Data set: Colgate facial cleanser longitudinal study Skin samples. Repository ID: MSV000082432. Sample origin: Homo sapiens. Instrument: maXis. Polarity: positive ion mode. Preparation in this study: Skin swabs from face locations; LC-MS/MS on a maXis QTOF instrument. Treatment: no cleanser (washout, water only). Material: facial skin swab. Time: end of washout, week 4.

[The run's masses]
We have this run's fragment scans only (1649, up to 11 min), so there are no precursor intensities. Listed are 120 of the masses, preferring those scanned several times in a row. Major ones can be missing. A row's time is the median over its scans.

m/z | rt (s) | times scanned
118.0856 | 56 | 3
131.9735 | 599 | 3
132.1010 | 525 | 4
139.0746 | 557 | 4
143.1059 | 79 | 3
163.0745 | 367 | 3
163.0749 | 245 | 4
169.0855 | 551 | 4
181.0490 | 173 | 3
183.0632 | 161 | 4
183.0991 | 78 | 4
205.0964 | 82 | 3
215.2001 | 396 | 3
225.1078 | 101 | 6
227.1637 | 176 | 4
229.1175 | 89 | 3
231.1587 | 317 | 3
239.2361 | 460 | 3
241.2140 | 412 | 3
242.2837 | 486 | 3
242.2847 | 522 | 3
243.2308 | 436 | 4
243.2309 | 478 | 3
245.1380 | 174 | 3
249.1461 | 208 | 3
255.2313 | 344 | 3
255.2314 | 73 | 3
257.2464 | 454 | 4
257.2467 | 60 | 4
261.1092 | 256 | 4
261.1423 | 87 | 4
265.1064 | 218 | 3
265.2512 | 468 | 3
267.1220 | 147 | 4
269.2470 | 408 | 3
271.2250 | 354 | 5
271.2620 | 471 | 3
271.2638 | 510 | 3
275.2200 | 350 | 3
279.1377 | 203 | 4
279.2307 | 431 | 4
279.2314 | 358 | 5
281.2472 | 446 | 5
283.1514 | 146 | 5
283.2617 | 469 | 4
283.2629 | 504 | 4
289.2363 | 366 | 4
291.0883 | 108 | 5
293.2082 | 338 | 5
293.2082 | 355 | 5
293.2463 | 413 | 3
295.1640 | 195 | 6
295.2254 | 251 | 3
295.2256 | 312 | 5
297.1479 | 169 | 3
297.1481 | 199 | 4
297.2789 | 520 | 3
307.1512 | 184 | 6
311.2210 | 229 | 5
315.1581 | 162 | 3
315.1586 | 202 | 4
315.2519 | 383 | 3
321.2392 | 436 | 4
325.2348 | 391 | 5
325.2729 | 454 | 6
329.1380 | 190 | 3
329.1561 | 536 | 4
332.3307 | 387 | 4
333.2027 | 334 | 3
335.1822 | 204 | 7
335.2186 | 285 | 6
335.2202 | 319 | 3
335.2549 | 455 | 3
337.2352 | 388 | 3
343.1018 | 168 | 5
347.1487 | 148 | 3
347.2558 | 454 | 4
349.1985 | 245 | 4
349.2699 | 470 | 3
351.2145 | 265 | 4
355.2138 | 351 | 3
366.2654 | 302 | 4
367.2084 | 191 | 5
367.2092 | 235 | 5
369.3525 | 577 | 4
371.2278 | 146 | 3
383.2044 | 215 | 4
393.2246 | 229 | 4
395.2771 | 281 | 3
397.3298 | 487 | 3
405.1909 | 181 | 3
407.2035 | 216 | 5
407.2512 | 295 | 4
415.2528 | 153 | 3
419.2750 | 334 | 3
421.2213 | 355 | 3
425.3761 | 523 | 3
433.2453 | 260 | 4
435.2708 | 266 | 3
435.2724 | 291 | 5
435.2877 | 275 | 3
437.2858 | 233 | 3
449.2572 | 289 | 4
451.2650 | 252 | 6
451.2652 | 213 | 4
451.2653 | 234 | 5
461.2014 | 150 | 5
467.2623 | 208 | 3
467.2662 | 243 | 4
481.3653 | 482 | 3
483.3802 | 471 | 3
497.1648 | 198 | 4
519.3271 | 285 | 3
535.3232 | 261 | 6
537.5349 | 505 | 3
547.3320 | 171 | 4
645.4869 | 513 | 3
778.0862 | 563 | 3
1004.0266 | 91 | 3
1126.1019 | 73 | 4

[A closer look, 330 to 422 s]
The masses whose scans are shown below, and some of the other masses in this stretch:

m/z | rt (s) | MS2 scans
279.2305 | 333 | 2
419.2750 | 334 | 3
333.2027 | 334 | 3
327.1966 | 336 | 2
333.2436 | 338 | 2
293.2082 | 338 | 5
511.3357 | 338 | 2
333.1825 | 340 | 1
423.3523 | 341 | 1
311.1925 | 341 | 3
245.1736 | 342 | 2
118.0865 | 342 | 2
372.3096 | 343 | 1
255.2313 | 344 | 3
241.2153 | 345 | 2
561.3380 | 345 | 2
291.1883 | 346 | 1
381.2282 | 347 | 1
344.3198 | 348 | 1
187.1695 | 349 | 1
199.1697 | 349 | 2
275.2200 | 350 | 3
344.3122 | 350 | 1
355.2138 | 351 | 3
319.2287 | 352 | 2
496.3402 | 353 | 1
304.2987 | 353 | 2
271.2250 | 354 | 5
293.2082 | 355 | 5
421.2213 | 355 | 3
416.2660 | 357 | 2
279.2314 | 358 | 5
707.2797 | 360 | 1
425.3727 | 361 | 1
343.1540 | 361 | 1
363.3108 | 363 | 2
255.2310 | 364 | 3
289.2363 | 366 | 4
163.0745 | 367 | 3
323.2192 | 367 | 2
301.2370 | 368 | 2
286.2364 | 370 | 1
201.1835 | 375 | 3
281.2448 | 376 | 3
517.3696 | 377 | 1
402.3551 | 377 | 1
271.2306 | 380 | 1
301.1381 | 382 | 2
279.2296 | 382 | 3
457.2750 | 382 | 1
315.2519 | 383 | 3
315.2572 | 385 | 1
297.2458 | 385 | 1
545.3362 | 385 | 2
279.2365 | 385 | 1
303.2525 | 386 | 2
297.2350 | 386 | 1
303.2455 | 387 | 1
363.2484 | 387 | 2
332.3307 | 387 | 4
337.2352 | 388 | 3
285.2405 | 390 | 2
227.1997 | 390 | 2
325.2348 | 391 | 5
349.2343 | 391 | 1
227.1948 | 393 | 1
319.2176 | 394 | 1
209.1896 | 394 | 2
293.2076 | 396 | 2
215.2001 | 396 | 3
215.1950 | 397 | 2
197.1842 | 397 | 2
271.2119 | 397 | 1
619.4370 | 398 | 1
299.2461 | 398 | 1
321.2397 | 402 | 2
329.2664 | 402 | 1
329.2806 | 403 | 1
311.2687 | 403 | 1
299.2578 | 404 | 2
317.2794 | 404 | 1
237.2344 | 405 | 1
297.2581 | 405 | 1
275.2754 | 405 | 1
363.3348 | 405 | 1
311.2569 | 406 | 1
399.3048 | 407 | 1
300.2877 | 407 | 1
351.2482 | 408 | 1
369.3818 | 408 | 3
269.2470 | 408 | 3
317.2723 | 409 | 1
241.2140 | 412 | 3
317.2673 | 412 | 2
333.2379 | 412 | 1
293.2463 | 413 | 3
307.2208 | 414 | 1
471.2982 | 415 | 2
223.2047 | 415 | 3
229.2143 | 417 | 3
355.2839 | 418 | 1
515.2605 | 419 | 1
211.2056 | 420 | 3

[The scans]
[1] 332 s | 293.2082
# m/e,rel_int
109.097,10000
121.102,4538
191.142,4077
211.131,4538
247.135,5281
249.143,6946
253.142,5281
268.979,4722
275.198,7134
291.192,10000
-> Losses from the precursor: H2O to 275.198. No formula scored well. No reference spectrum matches.

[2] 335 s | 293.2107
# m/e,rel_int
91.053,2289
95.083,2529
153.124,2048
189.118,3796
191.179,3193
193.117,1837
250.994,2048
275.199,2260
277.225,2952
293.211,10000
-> Ion C18H29O3+, likely [M+H]+ of C18H28O3; structure open.

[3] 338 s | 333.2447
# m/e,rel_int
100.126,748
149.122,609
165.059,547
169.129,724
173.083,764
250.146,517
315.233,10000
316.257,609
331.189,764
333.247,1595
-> Composition C21H33O3+; not identified further. This scan alone may not settle the call.
Possible structures for C21H32O3 [M+H]+ (probability):
- oxymetholone, CC12CC(=CO)C(=O)CC1CCC1C2CCC2(C)C1CCC2(C)O (9%)
- 17alpha-hydroxypregnenolone, CC(=O)C1(O)CCC2C3CC=C4CC(O)CCC4(C)C3CCC21C (7%)
- 5beta-dihydrodeoxycorticosterone, CC12CCC(=O)CC1CCC1C2CCC2(C)C(C(=O)CO)CCC12 (6%)
- CC(=O)C1CCC2C3CCC4(O)CCCCC4(C)C3C(=O)CC12C (3%)
- other (75%)
Annotated peaks:
- 315.233 C21H31O2+

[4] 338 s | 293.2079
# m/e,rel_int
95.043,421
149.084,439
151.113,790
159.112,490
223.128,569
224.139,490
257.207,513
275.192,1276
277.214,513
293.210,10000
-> Tentative composition C18H29O3+. This scan alone may not settle the call.

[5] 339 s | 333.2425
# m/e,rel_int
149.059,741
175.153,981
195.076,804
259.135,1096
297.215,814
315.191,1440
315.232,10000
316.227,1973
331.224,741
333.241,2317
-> Composition C21H33O3+; not identified further.
Possible structures for C21H32O3 [M+H]+ (probability):
- oxymetholone, CC12CC(=CO)C(=O)CC1CCC1C2CCC2(C)C1CCC2(C)O (10%)
- 17alpha-hydroxypregnenolone, CC(=O)C1(O)CCC2C3CC=C4CC(O)CCC4(C)C3CCC21C (7%)
- 5beta-dihydrodeoxycorticosterone, CC12CCC(=O)CC1CCC1C2CCC2(C)C(C(=O)CO)CCC12 (7%)
- CC(=O)C1CCC2C3CCC4(O)CCCCC4(C)C3C(=O)CC12C (3%)
- other (73%)
Annotated peaks:
- 149.059 C9H9O2+
- 315.232 C21H31O2+
- 333.241 precursor

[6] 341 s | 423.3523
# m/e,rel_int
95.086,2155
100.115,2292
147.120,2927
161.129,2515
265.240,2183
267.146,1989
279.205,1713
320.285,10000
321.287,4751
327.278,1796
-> By mass alone: 95.086 C7H11+. No formula scored well. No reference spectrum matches.

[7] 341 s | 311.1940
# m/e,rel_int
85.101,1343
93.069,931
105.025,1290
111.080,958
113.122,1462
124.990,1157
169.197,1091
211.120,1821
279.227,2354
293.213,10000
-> By mass alone: 93.069 C7H9+, 85.101 C6H13+. No formula scored well. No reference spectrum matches.

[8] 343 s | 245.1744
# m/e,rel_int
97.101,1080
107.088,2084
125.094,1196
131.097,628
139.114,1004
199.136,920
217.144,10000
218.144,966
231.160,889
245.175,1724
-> Ion C13H25O4+, likely [M+H]+ of C13H24O4; structure open. Likely class: Fatty Acyls. This scan alone may not settle the call.
Possible structures for C13H24O4 [M+H]+ (probability):
- Diethyl azelate, CCOC(=O)CCCCCCCC(=O)OCC (11%)
- diethyl 2-hexylpropanedioate, CCCCCCC(C(=O)OCC)C(=O)OCC (5%)
- other (84%)
Annotated peaks:
- 97.101 C7H13+
- 217.144 C11H21O4+
- 231.160 C12H23O4+
- 245.175 precursor

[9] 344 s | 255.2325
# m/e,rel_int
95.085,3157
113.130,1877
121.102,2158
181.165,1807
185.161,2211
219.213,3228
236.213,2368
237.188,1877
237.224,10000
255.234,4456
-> Tentative composition C16H31O2+.

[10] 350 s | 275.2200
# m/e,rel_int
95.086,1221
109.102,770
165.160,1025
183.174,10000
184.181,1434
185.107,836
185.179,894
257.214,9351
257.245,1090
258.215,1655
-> Composition C15H31O4+; not identified further. This scan alone may not settle the call.

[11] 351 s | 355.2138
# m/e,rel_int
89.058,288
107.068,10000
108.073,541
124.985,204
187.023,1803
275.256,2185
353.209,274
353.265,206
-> Tentative composition C16H35O6S+. This scan alone may not settle the call. Much of the strong signal is not assigned to this ion.

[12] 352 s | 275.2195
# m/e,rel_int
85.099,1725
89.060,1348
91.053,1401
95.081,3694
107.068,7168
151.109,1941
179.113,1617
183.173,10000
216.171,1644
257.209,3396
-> Tentatively the lipid MG 12:0 (C15H30O4, [M+H]+).

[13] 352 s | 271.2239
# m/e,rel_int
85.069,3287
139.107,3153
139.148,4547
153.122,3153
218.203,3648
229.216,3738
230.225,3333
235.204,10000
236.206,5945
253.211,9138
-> Losses from the precursor: 2 H2O to 235.204. No formula scored well. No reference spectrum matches.

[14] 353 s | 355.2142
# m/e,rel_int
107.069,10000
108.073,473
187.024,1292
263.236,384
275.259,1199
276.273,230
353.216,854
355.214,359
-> Likely 2-(2-dodecoxyethoxy)ethyl hydrogen sulfate, CCCCCCCCCCCCOCCOCCOS(=O)(=O)O or a close isomer (C16H34O6S, [M+H]+). Likely class: Organic sulfuric acids and derivatives.
Annotated peaks:
- 107.069 C4H11O3+
- 275.259 C16H35O3+
- 355.214 precursor

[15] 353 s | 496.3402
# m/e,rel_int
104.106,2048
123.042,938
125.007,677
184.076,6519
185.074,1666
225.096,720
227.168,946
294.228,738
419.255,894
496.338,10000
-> Composition C24H51NO7P+; not identified further. Likely class: Glycerophospholipids.
Annotated peaks:
- 104.106 C5H14NO+
- 184.076 C12H10NO+
- 419.255 C21H40O6P+
- 496.338 precursor

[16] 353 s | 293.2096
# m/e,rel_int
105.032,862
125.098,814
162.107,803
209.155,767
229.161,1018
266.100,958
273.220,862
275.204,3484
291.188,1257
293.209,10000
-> Tentative composition C18H29O3+. This scan alone may not settle the call.

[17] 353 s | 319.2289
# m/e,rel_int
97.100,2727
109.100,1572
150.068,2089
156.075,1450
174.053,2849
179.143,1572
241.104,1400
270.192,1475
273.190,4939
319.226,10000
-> Tentative composition C20H31O3+. This scan alone may not settle the call.

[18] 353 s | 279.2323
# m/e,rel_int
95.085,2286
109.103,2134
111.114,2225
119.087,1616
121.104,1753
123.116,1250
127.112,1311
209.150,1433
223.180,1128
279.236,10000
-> By mass alone: 127.112 C8H15O+, 95.085 C7H11+. No formula scored well. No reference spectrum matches.

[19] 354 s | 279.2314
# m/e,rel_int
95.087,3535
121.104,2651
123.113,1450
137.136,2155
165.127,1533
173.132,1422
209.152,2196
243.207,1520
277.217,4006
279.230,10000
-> Composition C18H31O2+; not identified further.

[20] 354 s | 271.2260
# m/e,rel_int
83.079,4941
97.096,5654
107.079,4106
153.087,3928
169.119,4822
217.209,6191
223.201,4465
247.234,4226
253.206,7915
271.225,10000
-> Tentative composition C16H31O3+. This scan alone may not settle the call. Much of the strong signal is not assigned to this ion.

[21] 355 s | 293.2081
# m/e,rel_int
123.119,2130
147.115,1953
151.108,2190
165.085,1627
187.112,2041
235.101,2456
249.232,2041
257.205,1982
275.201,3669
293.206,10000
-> No formula scored well. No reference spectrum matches.

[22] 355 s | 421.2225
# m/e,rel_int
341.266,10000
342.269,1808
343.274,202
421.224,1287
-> Likely 2-[2-(2-dodecoxyethoxy)ethoxy]ethyl hydrogen sulfate, CCCCCCCCCCCCOCCOCCOCCOS(=O)(=O)O or a close isomer (C18H38O7S, [M+Na]+).
Annotated peaks:
- 341.266 C18H38NaO4+
- 421.224 precursor

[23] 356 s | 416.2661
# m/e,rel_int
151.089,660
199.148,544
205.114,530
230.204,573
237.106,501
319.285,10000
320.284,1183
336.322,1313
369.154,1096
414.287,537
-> Comes out with scan 22, and together they fit one molecule, C18H38O7S, as [M+Na]+ there and [M+NH4]+ here. Tentatively 2-[2-(2-dodecoxyethoxy)ethoxy]ethyl hydrogen sulfate, CCCCCCCCCCCCOCCOCCOCCOS(=O)(=O)O or a related isomer (C18H38O7S, [M+NH4]+). This scan alone may not settle the call.
Annotated peaks:
- 199.148 C15H19+
- 319.285 C18H39O4+

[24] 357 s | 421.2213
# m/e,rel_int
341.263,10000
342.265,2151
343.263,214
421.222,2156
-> Ion C18H38NaO7S+, likely [M+Na]+ of C18H38O7S; structure open. Likely class: Organic sulfuric acids and derivatives. This scan alone may not settle the call.
Possible structures for C18H38O7S [M+Na]+ (probability):
- 2-[2-(2-dodecoxyethoxy)ethoxy]ethyl hydrogen sulfate, CCCCCCCCCCCCOCCOCCOCCOS(=O)(=O)O (37%)
- other (63%)
Annotated peaks:
- 341.263 C18H38NaO4+
- 421.222 precursor

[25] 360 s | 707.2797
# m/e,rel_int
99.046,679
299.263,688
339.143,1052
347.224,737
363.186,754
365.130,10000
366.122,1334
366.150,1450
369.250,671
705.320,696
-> Tentatively Di(propylene glycol) dibenzoate, CC(COCC(C)OC(=O)c1ccccc1)OC(=O)c1ccccc1 or a related isomer (C20H22O5, [2M+Na]+). This ion alone may not settle the call.

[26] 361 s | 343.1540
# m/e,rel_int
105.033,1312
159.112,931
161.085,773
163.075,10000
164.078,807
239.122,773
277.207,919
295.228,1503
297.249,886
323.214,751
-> Appears at about the same time as scan 25, and the two masses fit one molecule, C20H22O5, as [2M+Na]+ there and [M+H]+ here. Likely Di(propylene glycol) dibenzoate, CC(COCC(C)OC(=O)c1ccccc1)OC(=O)c1ccccc1 or a close isomer (C20H22O5, [M+H]+).
Possible structures for C20H22O5 [M+H]+ (probability):
- Di(propylene glycol) dibenzoate, CC(COCC(C)OC(=O)c1ccccc1)OC(=O)c1ccccc1 (43%)
- other (57%)
Annotated peaks:
- 105.033 C7H5O+
- 163.075 C10H11O2+

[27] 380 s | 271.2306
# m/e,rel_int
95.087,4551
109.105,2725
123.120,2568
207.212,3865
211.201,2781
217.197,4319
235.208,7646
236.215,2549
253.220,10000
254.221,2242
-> Losses from the precursor: H2O to 253.220, 2 H2O to 235.208. No formula scored well. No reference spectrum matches.

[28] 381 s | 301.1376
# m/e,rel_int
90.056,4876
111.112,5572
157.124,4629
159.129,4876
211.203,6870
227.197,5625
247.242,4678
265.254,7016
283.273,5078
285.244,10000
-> By mass alone: 90.056 C3H8NO2+. No formula scored well. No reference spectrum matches.

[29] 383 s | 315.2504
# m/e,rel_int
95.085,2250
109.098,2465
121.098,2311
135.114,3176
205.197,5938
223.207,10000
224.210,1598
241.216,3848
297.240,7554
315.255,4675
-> Tentatively the lipid MG 15:1 (C18H34O4, [M+H]+). This scan alone may not settle the call.
Annotated peaks:
- 95.085 C7H11+
- 223.207 C15H27O+
- 241.216 C15H29O2+
- 297.240 C18H33O3+
- 315.255 precursor

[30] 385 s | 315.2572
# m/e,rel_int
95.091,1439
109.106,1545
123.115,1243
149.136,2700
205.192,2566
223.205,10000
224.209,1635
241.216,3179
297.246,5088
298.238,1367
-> Losses from the precursor: H2O to 297.246. No formula scored well. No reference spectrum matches.

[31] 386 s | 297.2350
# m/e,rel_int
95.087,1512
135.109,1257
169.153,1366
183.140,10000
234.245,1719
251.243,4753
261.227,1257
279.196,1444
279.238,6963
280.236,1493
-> By mass alone: 95.087 C7H11+. No formula scored well. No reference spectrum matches.

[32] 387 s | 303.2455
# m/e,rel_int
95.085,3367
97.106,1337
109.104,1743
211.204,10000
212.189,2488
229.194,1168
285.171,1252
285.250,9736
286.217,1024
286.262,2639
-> By mass alone: 95.085 C7H11+. No formula scored well. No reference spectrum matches.

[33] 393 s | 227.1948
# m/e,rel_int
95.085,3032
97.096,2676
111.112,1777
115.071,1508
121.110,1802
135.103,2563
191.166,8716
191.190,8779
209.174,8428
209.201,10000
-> No formula scored well. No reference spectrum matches.

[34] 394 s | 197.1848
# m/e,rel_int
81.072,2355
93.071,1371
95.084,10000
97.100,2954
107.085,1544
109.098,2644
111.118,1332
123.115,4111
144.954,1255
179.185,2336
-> No formula scored well. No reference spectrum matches.

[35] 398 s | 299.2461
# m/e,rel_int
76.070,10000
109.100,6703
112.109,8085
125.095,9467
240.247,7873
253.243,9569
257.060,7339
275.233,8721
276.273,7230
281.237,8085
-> Losses from the precursor: H2O to 281.237. No formula scored well. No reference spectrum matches.

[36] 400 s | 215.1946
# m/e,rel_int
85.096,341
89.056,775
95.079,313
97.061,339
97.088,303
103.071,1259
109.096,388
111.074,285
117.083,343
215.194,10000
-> No formula scored well. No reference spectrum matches.

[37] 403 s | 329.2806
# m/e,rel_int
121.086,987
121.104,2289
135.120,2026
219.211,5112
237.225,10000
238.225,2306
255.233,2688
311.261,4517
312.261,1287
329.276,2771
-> No formula scored well. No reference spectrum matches.

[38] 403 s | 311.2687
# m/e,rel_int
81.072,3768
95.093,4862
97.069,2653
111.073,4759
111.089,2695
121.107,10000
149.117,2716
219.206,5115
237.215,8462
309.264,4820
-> No formula scored well. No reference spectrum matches.

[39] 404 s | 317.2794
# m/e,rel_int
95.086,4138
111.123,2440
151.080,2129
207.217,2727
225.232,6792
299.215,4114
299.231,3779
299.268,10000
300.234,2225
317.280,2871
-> Losses from the precursor: H2O to 299.268. By mass alone: 95.086 C7H11+. Candidate ion formulas, none certain: C17H37N2O3+ 0.42. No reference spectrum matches.

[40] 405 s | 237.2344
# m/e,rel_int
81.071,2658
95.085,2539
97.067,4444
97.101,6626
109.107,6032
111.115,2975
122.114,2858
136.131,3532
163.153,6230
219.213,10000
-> By mass alone: 95.085 C7H11+, 81.071 C6H9+. No formula scored well. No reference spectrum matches.

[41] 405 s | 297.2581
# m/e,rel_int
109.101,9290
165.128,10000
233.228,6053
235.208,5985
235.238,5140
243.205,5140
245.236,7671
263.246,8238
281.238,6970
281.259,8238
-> By mass alone: 109.101 C8H13+. No formula scored well. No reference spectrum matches.

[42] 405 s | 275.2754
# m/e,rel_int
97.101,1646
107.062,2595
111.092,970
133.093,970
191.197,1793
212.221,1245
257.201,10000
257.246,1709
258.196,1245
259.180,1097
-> No formula scored well. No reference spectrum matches.

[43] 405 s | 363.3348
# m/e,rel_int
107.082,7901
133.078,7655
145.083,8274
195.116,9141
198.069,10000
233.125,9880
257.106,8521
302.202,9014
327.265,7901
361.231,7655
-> No formula scored well. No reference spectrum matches.

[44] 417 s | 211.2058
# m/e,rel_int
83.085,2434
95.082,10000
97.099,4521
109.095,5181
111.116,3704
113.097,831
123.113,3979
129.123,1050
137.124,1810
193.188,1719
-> Tentative composition C14H27O+. Much of the strong signal is not assigned to this ion.

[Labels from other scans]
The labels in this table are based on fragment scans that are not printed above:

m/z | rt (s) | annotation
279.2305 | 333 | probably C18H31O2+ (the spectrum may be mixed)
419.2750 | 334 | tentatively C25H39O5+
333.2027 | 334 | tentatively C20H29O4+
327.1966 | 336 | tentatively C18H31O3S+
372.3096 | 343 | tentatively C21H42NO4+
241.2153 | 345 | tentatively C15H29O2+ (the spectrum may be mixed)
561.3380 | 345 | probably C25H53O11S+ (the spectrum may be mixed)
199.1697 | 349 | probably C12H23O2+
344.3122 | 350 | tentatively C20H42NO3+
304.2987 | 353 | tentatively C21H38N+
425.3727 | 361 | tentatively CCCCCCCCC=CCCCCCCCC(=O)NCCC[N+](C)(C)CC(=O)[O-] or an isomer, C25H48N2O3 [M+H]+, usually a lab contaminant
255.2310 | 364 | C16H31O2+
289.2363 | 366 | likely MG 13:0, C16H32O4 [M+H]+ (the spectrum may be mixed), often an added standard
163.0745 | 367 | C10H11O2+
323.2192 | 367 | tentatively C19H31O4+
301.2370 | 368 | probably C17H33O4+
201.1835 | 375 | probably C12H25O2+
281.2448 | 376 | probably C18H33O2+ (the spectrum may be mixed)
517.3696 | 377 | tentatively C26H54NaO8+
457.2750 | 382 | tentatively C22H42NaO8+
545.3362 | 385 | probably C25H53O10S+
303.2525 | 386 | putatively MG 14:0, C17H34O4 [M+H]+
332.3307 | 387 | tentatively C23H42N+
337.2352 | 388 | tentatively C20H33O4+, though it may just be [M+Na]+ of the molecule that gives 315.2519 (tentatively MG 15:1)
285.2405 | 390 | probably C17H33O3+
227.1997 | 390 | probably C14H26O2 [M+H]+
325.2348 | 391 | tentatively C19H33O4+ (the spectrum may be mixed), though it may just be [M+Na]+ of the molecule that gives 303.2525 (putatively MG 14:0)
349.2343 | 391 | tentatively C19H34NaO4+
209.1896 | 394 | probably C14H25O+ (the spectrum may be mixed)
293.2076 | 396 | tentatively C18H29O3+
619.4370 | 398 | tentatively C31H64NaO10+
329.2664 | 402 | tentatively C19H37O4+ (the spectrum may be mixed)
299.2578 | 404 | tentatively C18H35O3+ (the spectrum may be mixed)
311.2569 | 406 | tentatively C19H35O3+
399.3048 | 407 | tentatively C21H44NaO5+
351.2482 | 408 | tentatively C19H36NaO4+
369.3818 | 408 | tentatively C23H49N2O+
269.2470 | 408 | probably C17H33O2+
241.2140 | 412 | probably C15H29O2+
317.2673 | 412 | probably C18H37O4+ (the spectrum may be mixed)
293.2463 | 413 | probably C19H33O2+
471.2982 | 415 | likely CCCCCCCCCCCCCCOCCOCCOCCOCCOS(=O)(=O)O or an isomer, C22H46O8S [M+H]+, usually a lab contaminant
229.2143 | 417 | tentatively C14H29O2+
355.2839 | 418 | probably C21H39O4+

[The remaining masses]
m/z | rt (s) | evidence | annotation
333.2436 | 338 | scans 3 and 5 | probably C21H33O3+
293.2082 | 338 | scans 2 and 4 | probably C18H28O3 [M+H]+
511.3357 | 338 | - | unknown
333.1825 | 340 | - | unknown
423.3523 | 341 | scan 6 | unknown
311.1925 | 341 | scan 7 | unknown
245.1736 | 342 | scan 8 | probably C13H24O4 [M+H]+
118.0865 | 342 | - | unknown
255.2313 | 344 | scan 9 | tentatively C16H31O2+
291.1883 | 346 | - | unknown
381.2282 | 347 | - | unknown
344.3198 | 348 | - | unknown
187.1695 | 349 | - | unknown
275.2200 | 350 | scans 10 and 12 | tentatively MG 12:0, C15H30O4 [M+H]+
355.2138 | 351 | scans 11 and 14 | likely 2-(2-dodecoxyethoxy)ethyl hydrogen sulfate or an isomer, C16H34O6S [M+H]+, usually a lab contaminant
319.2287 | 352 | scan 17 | tentatively C20H31O3+
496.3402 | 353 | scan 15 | C24H51NO7P+
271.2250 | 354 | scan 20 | tentatively C16H31O3+ (the spectrum may be mixed)
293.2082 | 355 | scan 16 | tentatively C18H29O3+
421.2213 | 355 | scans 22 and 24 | likely 2-[2-(2-dodecoxyethoxy)ethoxy]ethyl hydrogen sulfate or an isomer, C18H38O7S [M+Na]+, usually a lab contaminant
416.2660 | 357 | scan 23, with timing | probably [M+NH4]+ of the molecule that gives 421.2213 (C18H38O7S), usually a lab contaminant
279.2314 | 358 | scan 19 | probably C18H31O2+
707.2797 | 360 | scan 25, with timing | probably [2M+Na]+ of the molecule that gives 343.1540 (likely Di(propylene glycol) dibenzoate or an isomer), usually a lab contaminant
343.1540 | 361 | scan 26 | likely Di(propylene glycol) dibenzoate or an isomer, C20H22O5 [M+H]+, usually a lab contaminant
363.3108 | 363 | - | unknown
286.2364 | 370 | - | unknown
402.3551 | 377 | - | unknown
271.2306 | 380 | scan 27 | unknown
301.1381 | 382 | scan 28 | unknown
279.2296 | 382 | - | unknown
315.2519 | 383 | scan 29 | tentatively MG 15:1, C18H34O4 [M+H]+
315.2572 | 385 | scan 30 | unknown
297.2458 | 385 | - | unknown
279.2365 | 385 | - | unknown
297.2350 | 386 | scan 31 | unknown
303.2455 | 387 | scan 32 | unknown
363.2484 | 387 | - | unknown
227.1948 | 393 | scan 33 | unknown
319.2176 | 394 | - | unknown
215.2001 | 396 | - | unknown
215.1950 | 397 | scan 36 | unknown
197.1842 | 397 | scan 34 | unknown
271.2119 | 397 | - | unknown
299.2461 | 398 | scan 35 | unknown
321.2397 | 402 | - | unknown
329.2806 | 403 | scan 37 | unknown
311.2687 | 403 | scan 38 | unknown
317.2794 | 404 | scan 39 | unknown
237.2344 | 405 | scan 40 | unknown
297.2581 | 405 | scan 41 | unknown
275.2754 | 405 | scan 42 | unknown
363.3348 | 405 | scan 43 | unknown
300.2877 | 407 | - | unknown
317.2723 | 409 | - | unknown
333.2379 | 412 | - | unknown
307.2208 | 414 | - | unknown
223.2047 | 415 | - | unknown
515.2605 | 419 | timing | probably [M+2Na-H]+ of the molecule that gives 471.2982 (likely CCCCCCCCCCCCCCOCCOCCOCCOCCOS(=O)(=O)O or an isomer), usually a lab contaminant
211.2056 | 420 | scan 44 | tentatively C14H27O+ (the spectrum may be mixed)

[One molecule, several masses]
- At 355 s, 2 masses probably come from one molecule, likely 2-[2-(2-dodecoxyethoxy)ethoxy]ethyl hydrogen sulfate or an isomer (C18H38O7S), usually a lab contaminant: 421.2213 [M+Na]+ and 416.2660 [M+NH4]+.
- At 361 s, 2 masses probably come from one molecule, likely Di(propylene glycol) dibenzoate or an isomer (C20H22O5), usually a lab contaminant: 343.1540 [M+H]+ and 707.2797 [2M+Na]+.
- At 415 s, 2 masses probably come from one molecule, likely CCCCCCCCCCCCCCOCCOCCOCCOCCOS(=O)(=O)O or an isomer (C22H46O8S), usually a lab contaminant: 471.2982 [M+H]+ and 515.2605 [M+2Na-H]+.